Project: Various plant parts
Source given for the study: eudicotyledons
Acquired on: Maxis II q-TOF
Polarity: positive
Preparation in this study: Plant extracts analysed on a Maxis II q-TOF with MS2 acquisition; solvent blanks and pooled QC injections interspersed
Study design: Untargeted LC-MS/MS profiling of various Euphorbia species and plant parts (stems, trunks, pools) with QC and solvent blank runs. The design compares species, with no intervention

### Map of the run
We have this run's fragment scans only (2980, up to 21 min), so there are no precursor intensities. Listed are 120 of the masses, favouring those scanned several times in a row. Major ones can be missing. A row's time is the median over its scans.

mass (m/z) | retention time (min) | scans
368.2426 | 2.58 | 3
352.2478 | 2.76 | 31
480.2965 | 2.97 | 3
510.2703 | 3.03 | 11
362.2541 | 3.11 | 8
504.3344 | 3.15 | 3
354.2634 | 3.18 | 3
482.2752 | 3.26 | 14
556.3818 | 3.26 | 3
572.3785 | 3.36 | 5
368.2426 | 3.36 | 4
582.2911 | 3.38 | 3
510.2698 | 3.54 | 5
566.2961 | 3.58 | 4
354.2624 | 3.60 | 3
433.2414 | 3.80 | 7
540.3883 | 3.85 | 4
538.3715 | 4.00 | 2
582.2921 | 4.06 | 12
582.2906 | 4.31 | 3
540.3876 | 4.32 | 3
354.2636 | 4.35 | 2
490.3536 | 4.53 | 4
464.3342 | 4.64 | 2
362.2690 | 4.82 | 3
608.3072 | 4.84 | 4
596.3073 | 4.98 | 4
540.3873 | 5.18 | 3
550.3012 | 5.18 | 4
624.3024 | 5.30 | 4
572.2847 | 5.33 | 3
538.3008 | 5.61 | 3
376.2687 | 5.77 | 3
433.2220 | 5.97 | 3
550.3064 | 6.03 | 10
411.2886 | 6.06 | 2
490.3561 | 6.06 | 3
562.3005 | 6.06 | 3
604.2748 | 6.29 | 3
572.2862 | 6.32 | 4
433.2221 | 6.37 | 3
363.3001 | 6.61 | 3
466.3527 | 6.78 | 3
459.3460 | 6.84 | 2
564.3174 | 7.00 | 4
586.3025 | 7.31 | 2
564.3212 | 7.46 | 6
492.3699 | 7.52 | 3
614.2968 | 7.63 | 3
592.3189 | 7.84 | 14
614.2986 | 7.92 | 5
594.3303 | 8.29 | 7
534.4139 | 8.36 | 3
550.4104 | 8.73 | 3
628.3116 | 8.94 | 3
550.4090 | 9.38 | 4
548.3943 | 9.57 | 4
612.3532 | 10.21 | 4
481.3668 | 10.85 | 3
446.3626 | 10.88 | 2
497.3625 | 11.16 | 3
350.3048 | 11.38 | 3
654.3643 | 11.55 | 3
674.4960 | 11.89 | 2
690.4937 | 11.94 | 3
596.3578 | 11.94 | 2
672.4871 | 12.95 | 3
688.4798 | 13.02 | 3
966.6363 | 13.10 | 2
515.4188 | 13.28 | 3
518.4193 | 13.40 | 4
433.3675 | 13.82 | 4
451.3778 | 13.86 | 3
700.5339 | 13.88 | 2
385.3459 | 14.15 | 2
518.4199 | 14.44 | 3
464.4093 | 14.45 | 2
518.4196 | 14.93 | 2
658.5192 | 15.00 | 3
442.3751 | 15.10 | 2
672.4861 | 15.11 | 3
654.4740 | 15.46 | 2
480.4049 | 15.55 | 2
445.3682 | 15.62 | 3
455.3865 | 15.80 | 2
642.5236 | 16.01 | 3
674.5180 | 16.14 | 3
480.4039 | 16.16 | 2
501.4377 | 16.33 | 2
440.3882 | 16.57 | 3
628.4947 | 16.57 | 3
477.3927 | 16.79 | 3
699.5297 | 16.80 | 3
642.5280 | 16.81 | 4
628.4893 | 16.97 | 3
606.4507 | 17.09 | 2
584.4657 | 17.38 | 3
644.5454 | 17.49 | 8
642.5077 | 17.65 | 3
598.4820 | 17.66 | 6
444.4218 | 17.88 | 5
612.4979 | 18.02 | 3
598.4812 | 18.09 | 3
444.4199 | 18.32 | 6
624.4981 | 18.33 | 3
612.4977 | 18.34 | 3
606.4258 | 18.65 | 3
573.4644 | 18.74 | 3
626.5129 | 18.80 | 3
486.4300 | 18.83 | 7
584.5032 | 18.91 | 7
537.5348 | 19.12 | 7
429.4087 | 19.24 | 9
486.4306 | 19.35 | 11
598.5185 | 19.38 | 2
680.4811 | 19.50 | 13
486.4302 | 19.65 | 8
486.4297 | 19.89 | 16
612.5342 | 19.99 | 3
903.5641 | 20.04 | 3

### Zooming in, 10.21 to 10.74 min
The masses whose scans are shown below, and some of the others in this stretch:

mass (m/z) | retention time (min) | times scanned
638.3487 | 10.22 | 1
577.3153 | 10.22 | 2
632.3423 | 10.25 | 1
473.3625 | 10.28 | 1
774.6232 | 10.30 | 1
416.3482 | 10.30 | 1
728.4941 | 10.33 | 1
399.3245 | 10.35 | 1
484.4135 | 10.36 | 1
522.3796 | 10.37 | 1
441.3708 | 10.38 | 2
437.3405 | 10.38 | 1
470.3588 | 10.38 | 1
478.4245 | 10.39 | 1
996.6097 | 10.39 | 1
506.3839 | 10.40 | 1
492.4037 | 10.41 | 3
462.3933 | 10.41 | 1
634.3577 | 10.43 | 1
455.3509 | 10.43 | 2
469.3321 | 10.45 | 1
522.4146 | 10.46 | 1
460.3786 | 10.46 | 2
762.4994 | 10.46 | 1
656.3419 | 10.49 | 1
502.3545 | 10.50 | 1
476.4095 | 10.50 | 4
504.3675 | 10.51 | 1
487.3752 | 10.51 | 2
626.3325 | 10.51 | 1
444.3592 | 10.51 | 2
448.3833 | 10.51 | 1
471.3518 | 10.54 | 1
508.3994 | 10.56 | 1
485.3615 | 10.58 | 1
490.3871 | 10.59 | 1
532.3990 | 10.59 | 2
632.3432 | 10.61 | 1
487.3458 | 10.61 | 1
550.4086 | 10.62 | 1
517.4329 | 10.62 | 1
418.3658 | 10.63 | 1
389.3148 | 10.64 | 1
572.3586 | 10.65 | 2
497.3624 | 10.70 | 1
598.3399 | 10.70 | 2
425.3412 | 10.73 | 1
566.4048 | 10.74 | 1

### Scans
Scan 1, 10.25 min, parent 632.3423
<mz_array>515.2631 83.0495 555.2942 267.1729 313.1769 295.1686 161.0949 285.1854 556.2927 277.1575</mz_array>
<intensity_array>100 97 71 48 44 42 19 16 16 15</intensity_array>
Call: Tentatively CC=C(C)C(=O)OC1C(C)C(=O)C23CC(C)C(OC(C)=O)C2(C=C(C)C(OC(C)=O)C(OC(=O)C(C)=CC)C2C1C2(C)C)O3 or a related isomer (C34H46O10, [M+NH4]+). Likely class: Prenol lipids.
Peak assignments:
- 556.2927 C31H42NO8+ loss of C3H8O2
- 555.2942 C32H43O8+ loss of C2H7NO2
- 515.2631 C29H39O8+
- 313.1769 C20H25O3+
- 295.1686 C20H23O2+
- 285.1854 C19H25O2+
- 277.1575 C20H21O+
- 267.1729 C19H23O+
- 161.0949 C11H13O+
- 83.0495 C5H7O+

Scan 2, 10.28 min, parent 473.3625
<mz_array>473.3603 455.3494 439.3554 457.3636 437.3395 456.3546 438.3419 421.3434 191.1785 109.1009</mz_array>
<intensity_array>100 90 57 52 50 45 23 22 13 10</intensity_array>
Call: Ion formula C30H49O4+; adduct and structure open. This scan alone may not settle the call.
Peak assignments:
- 473.3603 C30H49O4+ (precursor)
- 455.3494 C30H47O3+ loss of H2O
- 437.3395 C30H45O2+ loss of 2 H2O
- 109.1009 C8H13+

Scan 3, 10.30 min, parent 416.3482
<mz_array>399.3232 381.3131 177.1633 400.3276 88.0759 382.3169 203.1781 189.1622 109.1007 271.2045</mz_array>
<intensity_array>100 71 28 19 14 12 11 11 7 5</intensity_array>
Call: Likely formula C27H42O2 ([M+NH4]+, ion C27H46NO2+).
Peak assignments:
- 399.3232 C27H43O2+ loss of NH3
- 381.3131 C27H41O+ loss of H2O + NH3
- 271.2045 C19H27O+
- 177.1633 C13H21+
- 109.1007 C8H13+

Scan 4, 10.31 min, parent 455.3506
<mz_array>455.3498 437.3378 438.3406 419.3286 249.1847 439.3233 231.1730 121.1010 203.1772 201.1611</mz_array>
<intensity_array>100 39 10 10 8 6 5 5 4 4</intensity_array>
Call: Likely formula C30H46O3 ([M+H]+, ion C30H47O3+).
Peak assignments:
- 455.3498 C30H47O3+ (precursor)
- 439.3233 C29H43O3+ loss of CH4
- 437.3378 C30H45O2+ loss of H2O
- 419.3286 C30H43O+ loss of 2 H2O
- 249.1847 C16H25O2+
- 231.1730 C16H23O+
- 201.1611 C15H21+

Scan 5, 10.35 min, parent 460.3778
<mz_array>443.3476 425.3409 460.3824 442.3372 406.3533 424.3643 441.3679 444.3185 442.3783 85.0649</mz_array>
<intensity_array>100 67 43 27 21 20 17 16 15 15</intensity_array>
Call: Likely formula C29H46O3 ([M+NH4]+, ion C29H50NO3+). This scan alone may not settle the call.
Peak assignments:
- 460.3824 C29H50NO3+ (precursor)
- 443.3476 C29H47O3+ loss of NH3
- 425.3409 C29H45O2+ loss of H2O + NH3
- 85.0649 C5H9O+

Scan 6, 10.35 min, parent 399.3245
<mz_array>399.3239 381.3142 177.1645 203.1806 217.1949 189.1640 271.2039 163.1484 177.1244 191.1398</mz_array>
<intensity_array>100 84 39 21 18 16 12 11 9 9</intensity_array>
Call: Appears at about the same time as scan 3, and the two masses fit one molecule, C27H42O2, as [M+NH4]+ there and [M+H]+ here. That would make the ion C27H43O2+.
Peak assignments:
- 399.3239 C27H43O2+ (precursor)
- 381.3142 C27H41O+ loss of H2O
- 271.2039 C19H27O+
- 217.1949 C16H25+
- 177.1645 C13H21+

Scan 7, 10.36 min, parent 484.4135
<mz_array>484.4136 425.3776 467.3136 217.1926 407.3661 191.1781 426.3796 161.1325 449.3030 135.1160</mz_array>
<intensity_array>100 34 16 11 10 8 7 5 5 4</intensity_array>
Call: Best ion formula, uncertain: C32H54NO2+. This ion alone may not settle the call.
Peak assignments:
- 484.4136 C32H54NO2+ (precursor)
- 425.3776 C30H49O+ loss of C2H5NO
- 407.3661 C30H47+ loss of C2H7NO2
- 217.1926 C16H25+

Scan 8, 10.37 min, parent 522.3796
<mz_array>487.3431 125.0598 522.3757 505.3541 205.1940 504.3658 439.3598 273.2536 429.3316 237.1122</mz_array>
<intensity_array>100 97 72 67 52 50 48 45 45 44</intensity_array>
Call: Best ion formula, uncertain: C30H52NO6+.
Peak assignments:
- 522.3757 C30H52NO6+ (precursor)
- 505.3541 C30H49O6+ loss of NH3
- 504.3658 C30H50NO5+ loss of H2O
- 487.3431 C30H47O5+ loss of H2O + NH3
- 429.3316 C28H45O3+ loss of C2H7NO3
- 237.1122 C13H17O4+
- 205.1940 C15H25+
- 125.0598 C7H9O2+

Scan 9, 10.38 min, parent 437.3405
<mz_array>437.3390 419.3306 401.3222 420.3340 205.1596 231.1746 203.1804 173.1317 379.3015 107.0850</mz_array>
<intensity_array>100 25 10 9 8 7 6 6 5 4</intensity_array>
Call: Best ion formula, uncertain: C30H45O2+.
Peak assignments:
- 437.3390 C30H45O2+ (precursor)
- 419.3306 C30H43O+ loss of H2O
- 401.3222 C30H41+ loss of 2 H2O
- 379.3015 C27H39O+ loss of C3H6O
- 231.1746 C16H23O+
- 205.1596 C14H21O+
- 173.1317 C13H17+
- 107.0850 C8H11+

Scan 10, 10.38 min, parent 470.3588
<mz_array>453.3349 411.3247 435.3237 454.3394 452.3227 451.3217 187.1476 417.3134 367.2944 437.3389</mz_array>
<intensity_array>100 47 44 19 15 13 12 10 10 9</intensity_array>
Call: Likely formula C30H44O3 ([M+NH4]+, ion C30H48NO3+).
Peak assignments:
- 453.3349 C30H45O3+ loss of NH3
- 435.3237 C30H43O2+ loss of H2O + NH3
- 417.3134 C30H41O+ loss of 2 H2O + NH3
- 411.3247 C28H43O2+ loss of C2H5NO
- 367.2944 C26H39O+
- 187.1476 C14H19+

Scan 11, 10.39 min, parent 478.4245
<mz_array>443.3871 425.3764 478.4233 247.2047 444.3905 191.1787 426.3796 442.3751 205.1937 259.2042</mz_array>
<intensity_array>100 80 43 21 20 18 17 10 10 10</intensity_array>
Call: Tentatively Cabraleadiol, CC(C)(O)C1CCC(C)(C2CCC3(C)C2CCC2C4(C)CCC(O)C(C)(C)C4CCC23C)O1 or a related isomer (C30H52O3, [M+NH4]+).
Peak assignments:
- 478.4233 C30H56NO3+ (precursor)
- 443.3871 C30H51O2+ loss of H2O + NH3
- 425.3764 C30H49O+ loss of 2 H2O + NH3
- 259.2042 C18H27O+
- 247.2047 C17H27O+
- 205.1937 C15H25+
Candidates for C30H52O3 [M+NH4]+, with the chance of each:
- Cabraleadiol, CC(C)(O)C1CCC(C)(C2CCC3(C)C2CCC2C4(C)CCC(O)C(C)(C)C4CCC23C)O1 (0.14)
- C=C(CCC(O)C(C)(C)O)C1CCC2(C)C1CCC1C3(C)CCC(O)C(C)(C)C3CCC12C (0.04)
- Protopanaxadiol, CC(C)=CCCC(C)(O)C1CCC2(C)C1C(O)CC1C3(C)CCC(O)C(C)(C)C3CCC12C (0.03)
- none of these (0.79)

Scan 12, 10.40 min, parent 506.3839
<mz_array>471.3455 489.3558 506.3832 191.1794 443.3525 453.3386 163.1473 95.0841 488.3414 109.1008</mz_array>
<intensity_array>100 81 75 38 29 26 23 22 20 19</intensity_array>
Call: Likely formula C30H48O5 ([M+NH4]+, ion C30H52NO5+).
Peak assignments:
- 506.3832 C30H52NO5+ (precursor)
- 489.3558 C30H49O5+ loss of NH3
- 471.3455 C30H47O4+ loss of H2O + NH3
- 453.3386 C30H45O3+ loss of 2 H2O + NH3
- 443.3525 C29H47O3+ loss of CH5NO2
- 109.1008 C8H13+
- 95.0841 C7H11+

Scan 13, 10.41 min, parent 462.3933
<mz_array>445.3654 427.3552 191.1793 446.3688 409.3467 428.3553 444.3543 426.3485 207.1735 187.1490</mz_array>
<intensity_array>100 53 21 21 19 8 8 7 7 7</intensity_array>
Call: Ion formula C29H52NO3+; adduct and structure open.
Peak assignments:
- 445.3654 C29H49O3+ loss of NH3
- 428.3553 C28H46NO2+
- 427.3552 C29H47O2+ loss of H2O + NH3
- 409.3467 C29H45O+ loss of 2 H2O + NH3
- 207.1735 C14H23O+
- 187.1490 C14H19+

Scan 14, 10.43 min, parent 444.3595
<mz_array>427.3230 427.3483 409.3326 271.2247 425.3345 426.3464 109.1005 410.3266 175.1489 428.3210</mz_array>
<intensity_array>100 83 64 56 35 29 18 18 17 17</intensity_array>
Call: Best ion formula, uncertain: C29H47O3+. The selected precursor is its M+1 isotope peak.

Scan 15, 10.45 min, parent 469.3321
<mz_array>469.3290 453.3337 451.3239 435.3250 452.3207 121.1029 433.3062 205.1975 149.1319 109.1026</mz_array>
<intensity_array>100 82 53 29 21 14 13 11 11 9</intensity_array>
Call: Ion formula C30H45O4+; adduct and structure open.

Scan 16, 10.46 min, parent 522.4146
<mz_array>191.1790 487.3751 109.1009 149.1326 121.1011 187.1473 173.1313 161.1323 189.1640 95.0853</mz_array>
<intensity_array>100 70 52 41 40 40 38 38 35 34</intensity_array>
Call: Likely formula C31H52O5 ([M+NH4]+, ion C31H56NO5+).
Peak assignments:
- 487.3751 C31H51O4+ loss of H2O + NH3
- 187.1473 C14H19+
- 173.1313 C13H17+
- 109.1009 C8H13+
- 95.0853 C7H11+

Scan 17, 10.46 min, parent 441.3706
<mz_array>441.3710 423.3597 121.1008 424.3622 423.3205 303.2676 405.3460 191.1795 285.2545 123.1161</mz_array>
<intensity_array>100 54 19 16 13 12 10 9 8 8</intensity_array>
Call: Likely formula C30H48O2 ([M+H]+, ion C30H49O2+).
Peak assignments:
- 441.3710 C30H49O2+ (precursor)
- 423.3597 C30H47O+ loss of H2O
- 405.3460 C30H45+ loss of 2 H2O
- 303.2676 C21H35O+
- 285.2545 C21H33+

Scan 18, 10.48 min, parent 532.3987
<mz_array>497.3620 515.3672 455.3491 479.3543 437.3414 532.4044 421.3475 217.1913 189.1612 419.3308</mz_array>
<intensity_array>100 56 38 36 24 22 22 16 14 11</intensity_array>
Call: Best ion formula, uncertain: C32H54NO5+.
Peak assignments:
- 532.4044 C32H54NO5+ (precursor)
- 515.3672 C32H51O5+ loss of NH3
- 497.3620 C32H49O4+ loss of H2O + NH3
- 479.3543 C32H47O3+ loss of 2 H2O + NH3
- 455.3491 C30H47O3+ loss of C2H7NO2
- 437.3414 C30H45O2+
- 421.3475 C30H45O+
- 419.3308 C30H43O+

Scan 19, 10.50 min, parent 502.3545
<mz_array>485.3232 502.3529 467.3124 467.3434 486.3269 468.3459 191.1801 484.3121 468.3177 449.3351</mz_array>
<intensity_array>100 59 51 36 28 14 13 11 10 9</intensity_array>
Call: Best ion formula, uncertain: C30H48NO5+.
Peak assignments:
- 502.3529 C30H48NO5+ (precursor)
- 485.3232 C30H45O5+ loss of NH3
- 467.3124 C30H43O4+ loss of H2O + NH3

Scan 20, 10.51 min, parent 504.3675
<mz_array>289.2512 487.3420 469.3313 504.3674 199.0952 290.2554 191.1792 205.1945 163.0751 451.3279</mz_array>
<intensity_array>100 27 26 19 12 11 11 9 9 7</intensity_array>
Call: Best ion formula, uncertain: C30H50NO5+.
Peak assignments:
- 504.3674 C30H50NO5+ (precursor)
- 487.3420 C30H47O5+ loss of NH3
- 469.3313 C30H45O4+ loss of H2O + NH3
- 289.2512 C20H33O+
- 205.1945 C15H25+
- 199.0952 C10H15O4+
- 163.0751 C10H11O2+

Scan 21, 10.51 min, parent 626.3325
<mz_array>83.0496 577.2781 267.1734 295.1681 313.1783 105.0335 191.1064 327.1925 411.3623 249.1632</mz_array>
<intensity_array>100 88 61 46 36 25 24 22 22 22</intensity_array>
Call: Candidate ion formulas, none certain: C35H48NO9+ 0.12. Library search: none.

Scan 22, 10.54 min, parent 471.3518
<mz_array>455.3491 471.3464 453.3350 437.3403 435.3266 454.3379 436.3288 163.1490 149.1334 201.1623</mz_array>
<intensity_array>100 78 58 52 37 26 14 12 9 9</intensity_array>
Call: Likely formula C30H46O4 ([M+H]+, ion C30H47O4+).

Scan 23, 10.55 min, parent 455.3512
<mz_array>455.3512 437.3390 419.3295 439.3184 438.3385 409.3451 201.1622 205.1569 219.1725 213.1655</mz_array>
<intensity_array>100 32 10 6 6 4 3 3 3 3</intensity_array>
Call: Likely formula C30H46O3 ([M+H]+, ion C30H47O3+).
Peak assignments:
- 455.3512 C30H47O3+ (precursor)
- 439.3184 C29H43O3+ loss of CH4
- 437.3390 C30H45O2+ loss of H2O
- 419.3295 C30H43O+ loss of 2 H2O
- 409.3451 C29H45O+ loss of CH2O2
- 219.1725 C15H23O+
- 213.1655 C16H21+
- 205.1569 C14H21O+
- 201.1622 C15H21+

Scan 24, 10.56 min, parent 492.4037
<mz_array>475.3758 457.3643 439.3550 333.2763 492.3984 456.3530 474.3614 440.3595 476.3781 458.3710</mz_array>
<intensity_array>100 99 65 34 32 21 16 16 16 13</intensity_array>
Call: Ion formula C30H54NO4+; adduct and structure open.
Peak assignments:
- 492.3984 C30H54NO4+ (precursor)
- 475.3758 C30H51O4+ loss of NH3
- 457.3643 C30H49O3+ loss of H2O + NH3
- 439.3550 C30H47O2+ loss of 2 H2O + NH3
- 333.2763 C22H37O2+

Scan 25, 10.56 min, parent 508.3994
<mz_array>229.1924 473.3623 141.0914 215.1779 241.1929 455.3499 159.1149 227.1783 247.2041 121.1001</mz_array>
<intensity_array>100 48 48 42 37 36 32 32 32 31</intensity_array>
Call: Likely formula C30H50O5 ([M+NH4]+, ion C30H54NO5+).
Peak assignments:
- 473.3623 C30H49O4+ loss of H2O + NH3
- 455.3499 C30H47O3+ loss of 2 H2O + NH3
- 247.2041 C17H27O+
- 241.1929 C18H25+
- 229.1924 C17H25+
- 227.1783 C17H23+
- 215.1779 C16H23+
- 159.1149 C12H15+
- 141.0914 C8H13O2+

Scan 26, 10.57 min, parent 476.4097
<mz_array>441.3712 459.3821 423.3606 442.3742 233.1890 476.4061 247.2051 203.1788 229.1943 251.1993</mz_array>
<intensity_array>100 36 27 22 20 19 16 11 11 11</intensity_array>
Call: Likely formula C30H50O3 ([M+NH4]+, ion C30H54NO3+).
Peak assignments:
- 476.4061 C30H54NO3+ (precursor)
- 459.3821 C30H51O3+ loss of NH3
- 441.3712 C30H49O2+ loss of H2O + NH3
- 423.3606 C30H47O+ loss of 2 H2O + NH3
- 251.1993 C16H27O2+
- 247.2051 C17H27O+
- 233.1890 C16H25O+
- 229.1943 C17H25+

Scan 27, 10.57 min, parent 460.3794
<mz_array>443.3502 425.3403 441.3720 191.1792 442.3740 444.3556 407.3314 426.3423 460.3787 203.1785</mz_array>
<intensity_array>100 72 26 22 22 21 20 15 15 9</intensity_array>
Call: Likely formula C29H46O3 ([M+NH4]+, ion C29H50NO3+).
Peak assignments:
- 460.3787 C29H50NO3+ (precursor)
- 443.3502 C29H47O3+ loss of NH3
- 425.3403 C29H45O2+ loss of H2O + NH3
- 407.3314 C29H43O+ loss of 2 H2O + NH3

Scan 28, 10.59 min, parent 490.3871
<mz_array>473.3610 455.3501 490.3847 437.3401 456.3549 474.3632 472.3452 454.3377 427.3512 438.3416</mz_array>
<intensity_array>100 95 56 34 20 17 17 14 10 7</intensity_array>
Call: Likely formula C30H48O4 ([M+NH4]+, ion C30H52NO4+).
Peak assignments:
- 490.3847 C30H52NO4+ (precursor)
- 473.3610 C30H49O4+ loss of NH3
- 455.3501 C30H47O3+ loss of H2O + NH3
- 437.3401 C30H45O2+ loss of 2 H2O + NH3
- 427.3512 C29H47O2+ loss of CH5NO2

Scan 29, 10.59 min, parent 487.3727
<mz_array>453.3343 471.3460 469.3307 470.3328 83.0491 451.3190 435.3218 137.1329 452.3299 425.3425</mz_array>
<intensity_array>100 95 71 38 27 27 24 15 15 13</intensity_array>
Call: Elutes with scan 16, and the two masses fit one molecule, C31H52O5, as [M+NH4]+ there and [M+H-H2O]+ here. The ion is then C31H51O4+.
Peak assignments:
- 471.3460 C30H47O4+ loss of CH4
- 453.3343 C30H45O3+
- 435.3218 C30H43O2+
- 425.3425 C29H45O2+ loss of C2H6O2
- 137.1329 C10H17+
- 83.0491 C5H7O+

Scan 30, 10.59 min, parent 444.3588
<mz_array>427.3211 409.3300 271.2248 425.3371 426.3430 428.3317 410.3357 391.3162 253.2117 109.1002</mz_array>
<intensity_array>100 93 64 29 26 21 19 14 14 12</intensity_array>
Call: No confident formula. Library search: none.

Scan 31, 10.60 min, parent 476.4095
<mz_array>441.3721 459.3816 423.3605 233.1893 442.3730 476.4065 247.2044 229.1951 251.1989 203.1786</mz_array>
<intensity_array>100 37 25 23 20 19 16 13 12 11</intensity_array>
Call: Likely formula C30H50O3 ([M+NH4]+, ion C30H54NO3+).
Peak assignments:
- 476.4065 C30H54NO3+ (precursor)
- 459.3816 C30H51O3+ loss of NH3
- 441.3721 C30H49O2+ loss of H2O + NH3
- 423.3605 C30H47O+ loss of 2 H2O + NH3
- 251.1989 C16H27O2+
- 247.2044 C17H27O+
- 233.1893 C16H25O+
- 229.1951 C17H25+

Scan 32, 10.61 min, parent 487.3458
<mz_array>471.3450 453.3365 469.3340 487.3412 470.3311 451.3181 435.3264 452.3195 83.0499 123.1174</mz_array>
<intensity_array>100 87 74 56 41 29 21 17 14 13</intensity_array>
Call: Ion formula C30H47O5+; adduct and structure open.

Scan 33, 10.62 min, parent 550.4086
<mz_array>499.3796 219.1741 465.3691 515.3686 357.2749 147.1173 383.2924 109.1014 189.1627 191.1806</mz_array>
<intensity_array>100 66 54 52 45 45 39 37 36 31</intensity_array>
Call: Best ion formula, uncertain: C32H56NO6+.
Peak assignments:
- 515.3686 C32H51O5+ loss of H2O + NH3
- 357.2749 C24H37O2+
- 219.1741 C15H23O+
- 147.1173 C11H15+
- 109.1014 C8H13+
Candidates for C32H52O6 [M+NH4]+, with the chance of each:
- alisol A 24-acetate, CC(=O)OC(C(O)CC(C)C1=C2CC(O)C3C4(C)CCC(=O)C(C)(C)C4CCC3(C)C2(C)CC1)C(C)(C)O (0.13)
- none of these (0.87)

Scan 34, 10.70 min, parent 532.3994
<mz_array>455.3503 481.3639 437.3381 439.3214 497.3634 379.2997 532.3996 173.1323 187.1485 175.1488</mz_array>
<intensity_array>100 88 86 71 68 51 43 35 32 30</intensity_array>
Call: Likely formula C32H50O5 ([M+NH4]+, ion C32H54NO5+).
Peak assignments:
- 532.3996 C32H54NO5+ (precursor)
- 497.3634 C32H49O4+ loss of H2O + NH3
- 455.3503 C30H47O3+ loss of C2H7NO2
- 439.3214 C29H43O3+
- 437.3381 C30H45O2+
- 187.1485 C14H19+
- 175.1488 C13H19+
- 173.1323 C13H17+

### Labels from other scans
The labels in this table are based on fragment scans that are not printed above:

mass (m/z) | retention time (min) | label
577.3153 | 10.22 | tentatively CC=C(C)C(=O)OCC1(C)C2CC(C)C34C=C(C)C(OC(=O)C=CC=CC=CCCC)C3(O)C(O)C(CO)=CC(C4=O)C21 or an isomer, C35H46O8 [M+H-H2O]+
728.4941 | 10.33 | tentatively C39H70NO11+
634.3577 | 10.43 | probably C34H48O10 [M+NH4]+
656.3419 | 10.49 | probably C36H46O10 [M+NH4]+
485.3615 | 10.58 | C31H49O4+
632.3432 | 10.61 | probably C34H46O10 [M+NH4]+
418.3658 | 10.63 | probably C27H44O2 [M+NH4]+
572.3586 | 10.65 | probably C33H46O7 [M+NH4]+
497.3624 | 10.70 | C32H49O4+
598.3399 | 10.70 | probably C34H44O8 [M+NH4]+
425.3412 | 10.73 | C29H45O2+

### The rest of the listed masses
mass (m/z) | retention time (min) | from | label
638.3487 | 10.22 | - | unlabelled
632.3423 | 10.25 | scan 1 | tentatively CC=C(C)C(=O)OC1C(C)C(=O)C23CC(C)C(OC(C)=O)C2(C=C(C)C(OC(C)=O)C(OC(=O)C(C)=CC)C2C1C2(C)C)O3 or an isomer, C34H46O10 [M+NH4]+
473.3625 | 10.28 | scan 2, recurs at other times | probably C30H49O4+ (perhaps background, or a peak's tail)
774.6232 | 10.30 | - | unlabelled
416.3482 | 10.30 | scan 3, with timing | probably [M+NH4]+ of the molecule that gives 399.3245 (C27H42O2)
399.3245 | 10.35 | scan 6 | probably C27H42O2 [M+H]+
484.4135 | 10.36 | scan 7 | tentatively C32H54NO2+
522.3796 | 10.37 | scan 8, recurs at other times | tentatively C30H52NO6+ (perhaps background, or a peak's tail)
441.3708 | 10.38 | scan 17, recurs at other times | probably C30H48O2 [M+H]+ (perhaps background, or a peak's tail)
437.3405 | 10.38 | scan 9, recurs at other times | tentatively C30H45O2+ (perhaps background, or a peak's tail)
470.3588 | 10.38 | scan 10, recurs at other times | probably C30H44O3 [M+NH4]+ (perhaps background, or a peak's tail)
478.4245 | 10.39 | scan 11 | tentatively Cabraleadiol or an isomer, C30H52O3 [M+NH4]+
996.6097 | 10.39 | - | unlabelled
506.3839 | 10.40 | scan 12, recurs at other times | probably C30H48O5 [M+NH4]+ (perhaps background, or a peak's tail)
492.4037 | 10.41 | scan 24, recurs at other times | C30H54NO4+ (perhaps background, or a peak's tail)
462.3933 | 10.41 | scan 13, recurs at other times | C29H52NO3+ (perhaps background, or a peak's tail)
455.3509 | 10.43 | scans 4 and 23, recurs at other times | probably C30H46O3 [M+H]+ (perhaps background, or a peak's tail)
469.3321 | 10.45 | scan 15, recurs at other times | probably C30H45O4+ (perhaps background, or a peak's tail)
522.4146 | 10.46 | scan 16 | probably C31H52O5 [M+NH4]+
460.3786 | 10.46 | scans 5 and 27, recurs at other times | probably C29H46O3 [M+NH4]+ (perhaps background, or a peak's tail)
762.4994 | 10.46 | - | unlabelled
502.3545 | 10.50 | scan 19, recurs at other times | tentatively C30H48NO5+ (perhaps background, or a peak's tail)
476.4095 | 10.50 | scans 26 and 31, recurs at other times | probably C30H50O3 [M+NH4]+ (perhaps background, or a peak's tail)
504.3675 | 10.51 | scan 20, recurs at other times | tentatively C30H50NO5+ (perhaps background, or a peak's tail)
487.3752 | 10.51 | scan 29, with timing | probably [M+H-H2O]+ of the molecule that gives 522.4146 (C31H52O5)
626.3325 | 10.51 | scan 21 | unlabelled
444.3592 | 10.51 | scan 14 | perhaps an isotope peak of C29H47O3+
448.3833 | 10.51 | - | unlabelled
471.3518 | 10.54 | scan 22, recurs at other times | probably C30H46O4 [M+H]+ (perhaps background, or a peak's tail)
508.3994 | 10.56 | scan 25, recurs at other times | probably C30H50O5 [M+NH4]+ (perhaps background, or a peak's tail)
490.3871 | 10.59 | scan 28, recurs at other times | probably C30H48O4 [M+NH4]+ (perhaps background, or a peak's tail)
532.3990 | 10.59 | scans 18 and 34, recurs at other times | probably C32H50O5 [M+NH4]+ (perhaps background, or a peak's tail)
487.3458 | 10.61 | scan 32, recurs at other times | probably C30H47O5+ (perhaps background, or a peak's tail)
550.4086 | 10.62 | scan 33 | tentatively C32H56NO6+
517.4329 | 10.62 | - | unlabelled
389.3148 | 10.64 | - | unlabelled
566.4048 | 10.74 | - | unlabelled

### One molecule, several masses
- At 10.35 min, 2 masses probably come from one molecule, C27H42O2: 399.3245 [M+H]+ and 416.3482 [M+NH4]+.
- At 10.46 min, 2 masses probably come from one molecule, C31H52O5: 522.4146 [M+NH4]+ and 487.3752 [M+H-H2O]+.